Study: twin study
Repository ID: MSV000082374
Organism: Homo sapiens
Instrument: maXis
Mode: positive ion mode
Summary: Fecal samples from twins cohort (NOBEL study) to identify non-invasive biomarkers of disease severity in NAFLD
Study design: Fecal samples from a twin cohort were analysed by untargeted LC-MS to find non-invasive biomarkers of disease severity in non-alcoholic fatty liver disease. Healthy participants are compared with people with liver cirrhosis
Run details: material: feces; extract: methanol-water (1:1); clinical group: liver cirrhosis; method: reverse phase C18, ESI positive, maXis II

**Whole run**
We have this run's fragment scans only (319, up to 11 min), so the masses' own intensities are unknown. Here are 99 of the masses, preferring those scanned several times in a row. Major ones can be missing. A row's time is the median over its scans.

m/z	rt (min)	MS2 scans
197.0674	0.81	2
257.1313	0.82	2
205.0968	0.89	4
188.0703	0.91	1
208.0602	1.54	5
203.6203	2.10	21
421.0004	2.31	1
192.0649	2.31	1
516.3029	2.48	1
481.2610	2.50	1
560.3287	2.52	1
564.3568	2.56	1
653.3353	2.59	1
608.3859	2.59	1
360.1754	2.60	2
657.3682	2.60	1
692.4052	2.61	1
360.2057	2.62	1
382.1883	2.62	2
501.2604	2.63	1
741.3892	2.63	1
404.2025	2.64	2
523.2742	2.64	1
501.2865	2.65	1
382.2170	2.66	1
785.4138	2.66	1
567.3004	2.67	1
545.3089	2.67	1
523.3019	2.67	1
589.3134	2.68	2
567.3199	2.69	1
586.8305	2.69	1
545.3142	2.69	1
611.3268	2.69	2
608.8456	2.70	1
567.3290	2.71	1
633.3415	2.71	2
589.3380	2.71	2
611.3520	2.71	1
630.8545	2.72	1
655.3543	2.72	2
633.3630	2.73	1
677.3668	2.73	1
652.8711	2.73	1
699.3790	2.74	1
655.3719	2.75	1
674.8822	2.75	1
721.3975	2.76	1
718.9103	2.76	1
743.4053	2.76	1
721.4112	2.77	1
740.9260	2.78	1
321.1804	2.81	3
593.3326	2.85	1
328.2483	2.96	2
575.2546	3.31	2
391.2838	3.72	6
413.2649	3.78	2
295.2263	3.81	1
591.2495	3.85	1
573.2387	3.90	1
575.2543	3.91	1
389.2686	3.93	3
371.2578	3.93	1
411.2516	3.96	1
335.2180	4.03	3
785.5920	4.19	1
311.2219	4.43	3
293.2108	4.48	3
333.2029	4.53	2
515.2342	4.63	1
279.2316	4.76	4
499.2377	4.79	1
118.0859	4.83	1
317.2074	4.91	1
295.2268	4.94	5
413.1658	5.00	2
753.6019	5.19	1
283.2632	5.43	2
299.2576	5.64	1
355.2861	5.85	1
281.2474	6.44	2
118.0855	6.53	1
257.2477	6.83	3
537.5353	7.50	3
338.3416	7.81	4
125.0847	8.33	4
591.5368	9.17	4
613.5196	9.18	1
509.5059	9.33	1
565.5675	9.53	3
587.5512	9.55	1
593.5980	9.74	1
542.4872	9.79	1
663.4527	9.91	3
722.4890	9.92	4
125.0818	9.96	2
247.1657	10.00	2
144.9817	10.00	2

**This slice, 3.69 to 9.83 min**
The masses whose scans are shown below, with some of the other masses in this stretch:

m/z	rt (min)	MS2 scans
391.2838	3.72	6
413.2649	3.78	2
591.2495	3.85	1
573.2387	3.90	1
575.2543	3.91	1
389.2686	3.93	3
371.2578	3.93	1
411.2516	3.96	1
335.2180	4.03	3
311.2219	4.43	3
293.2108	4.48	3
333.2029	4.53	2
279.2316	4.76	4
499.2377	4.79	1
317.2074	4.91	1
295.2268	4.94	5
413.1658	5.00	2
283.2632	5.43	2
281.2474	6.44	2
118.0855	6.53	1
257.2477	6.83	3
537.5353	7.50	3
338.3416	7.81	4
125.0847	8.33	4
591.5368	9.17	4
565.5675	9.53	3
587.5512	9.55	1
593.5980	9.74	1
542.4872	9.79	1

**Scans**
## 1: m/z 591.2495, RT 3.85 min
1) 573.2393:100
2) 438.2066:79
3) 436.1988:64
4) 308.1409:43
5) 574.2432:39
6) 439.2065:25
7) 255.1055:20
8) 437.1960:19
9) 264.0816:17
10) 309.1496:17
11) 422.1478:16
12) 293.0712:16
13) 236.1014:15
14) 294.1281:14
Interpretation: Likely formula C33H35FN2O7 ([M+H]+, ion C33H36FN2O7+). This scan alone may not settle the call. Confidence 0.72.
Peak assignments: 573.2393 C33H34FN2O6+ (H2O lost); 439.2065 C30H28FO2+ (C3H8N2O5 lost); 309.1496 C17H22FO4+; 264.0816 C17H11FNO+; 255.1055 C16H14FNO+•

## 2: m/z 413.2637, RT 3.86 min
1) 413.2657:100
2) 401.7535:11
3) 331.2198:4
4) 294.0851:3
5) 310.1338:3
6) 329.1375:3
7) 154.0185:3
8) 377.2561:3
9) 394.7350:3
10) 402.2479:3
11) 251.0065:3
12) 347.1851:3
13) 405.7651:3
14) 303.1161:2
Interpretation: Best ion formula, uncertain: C24H38NaO4+. This scan alone may not settle the call.

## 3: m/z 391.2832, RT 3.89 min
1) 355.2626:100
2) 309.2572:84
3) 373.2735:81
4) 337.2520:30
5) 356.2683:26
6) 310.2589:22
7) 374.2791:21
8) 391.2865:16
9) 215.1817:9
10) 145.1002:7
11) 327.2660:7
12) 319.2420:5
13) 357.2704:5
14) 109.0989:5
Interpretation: Level 2: 12-Ketolithocholic acid | C24H38O4 | [M+H]+ | CC(CCC(=O)O)C1CCC2C3CCC4CC(O)CCC4(C)C3CC(=O)C12C. (Steroids and steroid derivatives).
Peak assignments: 391.2865 C24H39O4+ precursor; 373.2735 C24H37O3+ (H2O lost); 355.2626 C24H35O2+ (2 H2O lost); 337.2520 C24H33O+ (3 H2O lost); 327.2660 C23H35O+ (CH2O2 + H2O lost); 319.2420 C24H31+; 309.2572 C23H33+; 145.1002 C11H13+

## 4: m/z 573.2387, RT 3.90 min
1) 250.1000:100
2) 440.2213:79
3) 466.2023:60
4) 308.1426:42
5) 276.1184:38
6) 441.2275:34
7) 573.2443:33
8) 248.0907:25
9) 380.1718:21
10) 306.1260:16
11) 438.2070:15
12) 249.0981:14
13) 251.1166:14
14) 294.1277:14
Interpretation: Likely formula C33H33FN2O6 ([M+H]+, ion C33H34FN2O6+). Confidence 0.82. Likely class: Pyrroles.
Peak assignments: 573.2443 C33H34FN2O6+ precursor; 276.1184 C19H15FN+; 250.1000 C14H15FO3+•; 249.0981 C13H15NO4+•

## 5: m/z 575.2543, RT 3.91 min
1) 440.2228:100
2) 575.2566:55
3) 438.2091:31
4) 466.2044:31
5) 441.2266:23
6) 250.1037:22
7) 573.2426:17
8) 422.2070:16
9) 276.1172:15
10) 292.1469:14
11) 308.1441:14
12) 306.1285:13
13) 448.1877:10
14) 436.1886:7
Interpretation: Tentatively ortho-Hydroxyatorvastatin, CC(C)c1c(C(=O)Nc2ccccc2O)c(-c2ccccc2)c(-c2ccc(F)cc2)n1CCC(O)CC(O)CC(=O)O or a related isomer (C33H35FN2O6, [M+H]+). This scan alone may not settle the call. Confidence 0.68.
Structure candidates for C33H35FN2O6 [M+H]+, most likely first: 0.24 ortho-Hydroxyatorvastatin, CC(C)c1c(C(=O)Nc2ccccc2O)c(-c2ccccc2)c(-c2ccc(F)cc2)n1CCC(O)CC(O)CC(=O)O; 0.23 para-Hydroxyatorvastatin, CC(C)c1c(C(=O)Nc2ccc(O)cc2)c(-c2ccccc2)c(-c2ccc(F)cc2)n1CCC(O)CC(O)CC(=O)O; 0.03 CC(C)c1c(C(=O)Nc2cccc(O)c2)c(-c2ccccc2)c(-c2ccc(F)cc2)n1CCC(O)CC(O)CC(=O)O; 0.50 not listed
Peak assignments: 575.2566 C33H36FN2O6+ precursor; 466.2044 C30H27FN2O2+•; 292.1469 C20H19FN+; 276.1172 C19H15FN+

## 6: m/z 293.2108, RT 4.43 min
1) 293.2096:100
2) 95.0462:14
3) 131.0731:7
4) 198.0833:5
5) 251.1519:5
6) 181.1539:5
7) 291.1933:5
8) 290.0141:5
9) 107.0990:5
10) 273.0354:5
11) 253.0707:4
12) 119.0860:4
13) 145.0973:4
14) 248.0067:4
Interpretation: Best ion formula, uncertain: C18H29O3+. This scan alone may not settle the call.

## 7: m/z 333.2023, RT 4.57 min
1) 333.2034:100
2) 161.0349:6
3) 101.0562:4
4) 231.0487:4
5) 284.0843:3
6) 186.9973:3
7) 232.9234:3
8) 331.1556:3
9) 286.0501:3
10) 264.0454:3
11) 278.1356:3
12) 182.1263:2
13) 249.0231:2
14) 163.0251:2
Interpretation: Ion formula C18H30NaO4+; adduct and structure open. Another ion of the same compound would help confirm this.

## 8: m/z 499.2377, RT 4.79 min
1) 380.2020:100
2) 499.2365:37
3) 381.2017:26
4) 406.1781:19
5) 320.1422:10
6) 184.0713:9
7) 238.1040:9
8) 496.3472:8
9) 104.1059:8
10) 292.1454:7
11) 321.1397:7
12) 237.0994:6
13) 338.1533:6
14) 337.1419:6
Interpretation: Best ion formula, uncertain: C31H32FN2O3+. Confidence 0.59. Likely class: Pyrroles.
Structure candidates for C31H31FN2O3 [M+H]+, most likely first: 0.21 CC(C)c1c(C(=O)Nc2ccccc2)c(-c2ccccc2)c(-c2ccc(F)cc2)n1CCCCC(=O)O; 0.14 CC(C)c1c(C(=O)Nc2ccccc2)c(-c2ccccc2)c(-c2ccc(F)cc2)n1CCC1OCCO1; 0.65 not listed
Peak assignments: 499.2365 C31H32FN2O3+ precursor; 381.2017 C28H26F+ (C3H6N2O3 lost); 321.1397 C20H18FN2O+ (C11H14O2 lost); 104.1059 C5H14NO+

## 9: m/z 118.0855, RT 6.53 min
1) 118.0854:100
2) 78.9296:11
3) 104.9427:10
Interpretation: Best ion formula, uncertain: C5H12NO2+. This scan alone may not settle the call.

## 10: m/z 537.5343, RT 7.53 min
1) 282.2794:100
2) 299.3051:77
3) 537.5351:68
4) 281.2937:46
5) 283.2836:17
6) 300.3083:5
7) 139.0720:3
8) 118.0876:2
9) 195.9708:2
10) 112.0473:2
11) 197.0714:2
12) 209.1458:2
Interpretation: Tentatively N-[2-(hexadecanoylamino)ethyl]hexadecanamide, CCCCCCCCCCCCCCCC(=O)NCCNC(=O)CCCCCCCCCCCCCCC or a related isomer (C34H68N2O2, [M+H]+). Confidence 0.66. Likely class: Fatty Acyls.
Peak assignments: 537.5351 C34H69N2O2+ precursor; 299.3051 C18H39N2O+; 282.2794 C18H36NO+; 281.2937 C18H37N2+

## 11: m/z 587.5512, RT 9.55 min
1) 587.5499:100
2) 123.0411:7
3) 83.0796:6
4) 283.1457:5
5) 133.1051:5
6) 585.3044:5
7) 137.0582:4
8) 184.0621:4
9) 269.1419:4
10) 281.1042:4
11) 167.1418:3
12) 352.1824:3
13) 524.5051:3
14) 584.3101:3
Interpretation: Ion formula C36H72N2NaO2+; adduct and structure open. Another ion of the same compound would help confirm this.

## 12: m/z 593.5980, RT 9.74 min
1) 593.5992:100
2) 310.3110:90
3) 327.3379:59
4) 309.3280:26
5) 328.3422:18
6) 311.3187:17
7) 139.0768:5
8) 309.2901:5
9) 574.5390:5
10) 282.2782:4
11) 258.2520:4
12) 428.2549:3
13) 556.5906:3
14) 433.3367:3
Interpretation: [M+H]+ of C38H76N2O2; probably CCCCCCCCCCCCCCCCCC(=O)NCCNC(=O)CCCCCCCCCCCCCCCCC or a near isomer. Confidence 0.72. Likely class: Fatty Acyls.
Peak assignments: 593.5992 C38H77N2O2+ precursor; 327.3379 C20H43N2O+; 310.3110 C20H40NO+; 309.2901 C19H37N2O+; 282.2782 C18H36NO+

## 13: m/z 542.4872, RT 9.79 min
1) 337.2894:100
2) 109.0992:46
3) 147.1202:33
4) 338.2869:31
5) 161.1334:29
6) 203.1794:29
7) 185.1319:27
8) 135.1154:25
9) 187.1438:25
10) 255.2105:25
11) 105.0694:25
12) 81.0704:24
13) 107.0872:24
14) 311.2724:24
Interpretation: Low-mass fragments fit 105.0694 C8H9+, 81.0704 C6H9+.

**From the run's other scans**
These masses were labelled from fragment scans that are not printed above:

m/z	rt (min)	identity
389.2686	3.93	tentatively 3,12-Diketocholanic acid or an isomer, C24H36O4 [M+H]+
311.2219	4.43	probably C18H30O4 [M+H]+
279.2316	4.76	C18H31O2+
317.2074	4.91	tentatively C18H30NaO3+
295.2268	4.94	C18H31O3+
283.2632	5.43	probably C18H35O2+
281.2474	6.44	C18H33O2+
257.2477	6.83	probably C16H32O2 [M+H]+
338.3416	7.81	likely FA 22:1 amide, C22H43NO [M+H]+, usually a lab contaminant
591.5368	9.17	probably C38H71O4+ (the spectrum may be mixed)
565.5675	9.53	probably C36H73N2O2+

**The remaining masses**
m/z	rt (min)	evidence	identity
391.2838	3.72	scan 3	putatively 12-Ketolithocholic acid, C24H38O4 [M+H]+
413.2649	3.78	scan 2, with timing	probably [M+Na]+ of the molecule that gives 391.2838 (putatively 12-Ketolithocholic acid)
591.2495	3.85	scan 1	probably C33H35FN2O7 [M+H]+
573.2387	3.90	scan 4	probably C33H33FN2O6 [M+H]+
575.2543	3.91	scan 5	tentatively ortho-Hydroxyatorvastatin or an isomer, C33H35FN2O6 [M+H]+
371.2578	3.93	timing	probably [M+H-H2O]+ of the molecule that gives 389.2686 (tentatively 3,12-Diketocholanic acid or an isomer)
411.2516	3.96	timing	probably [M+Na]+ of the molecule that gives 389.2686 (tentatively 3,12-Diketocholanic acid or an isomer)
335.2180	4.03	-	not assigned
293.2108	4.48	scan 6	tentatively C18H29O3+
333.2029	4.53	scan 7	probably C18H30NaO4+
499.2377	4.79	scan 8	tentatively C31H32FN2O3+
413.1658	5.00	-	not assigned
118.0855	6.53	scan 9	tentatively C5H12NO2+
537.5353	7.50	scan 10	tentatively N-[2-(hexadecanoylamino)ethyl]hexadecanamide or an isomer, C34H68N2O2 [M+H]+, usually a lab contaminant
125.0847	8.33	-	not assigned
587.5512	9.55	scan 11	probably C36H72N2NaO2+
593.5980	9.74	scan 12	likely CCCCCCCCCCCCCCCCCC(=O)NCCNC(=O)CCCCCCCCCCCCCCCCC or an isomer, C38H76N2O2 [M+H]+, usually a lab contaminant
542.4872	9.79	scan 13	not assigned

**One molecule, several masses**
- At 3.72 min, 2 masses probably come from one molecule, putatively 12-Ketolithocholic acid (C24H38O4): 391.2838 [M+H]+ and 413.2649 [M+Na]+.
- At 3.93 min, 3 masses probably come from one molecule, tentatively 3,12-Diketocholanic acid or an isomer (C24H36O4): 389.2686 [M+H]+, 411.2516 [M+Na]+ and 371.2578 [M+H-H2O]+.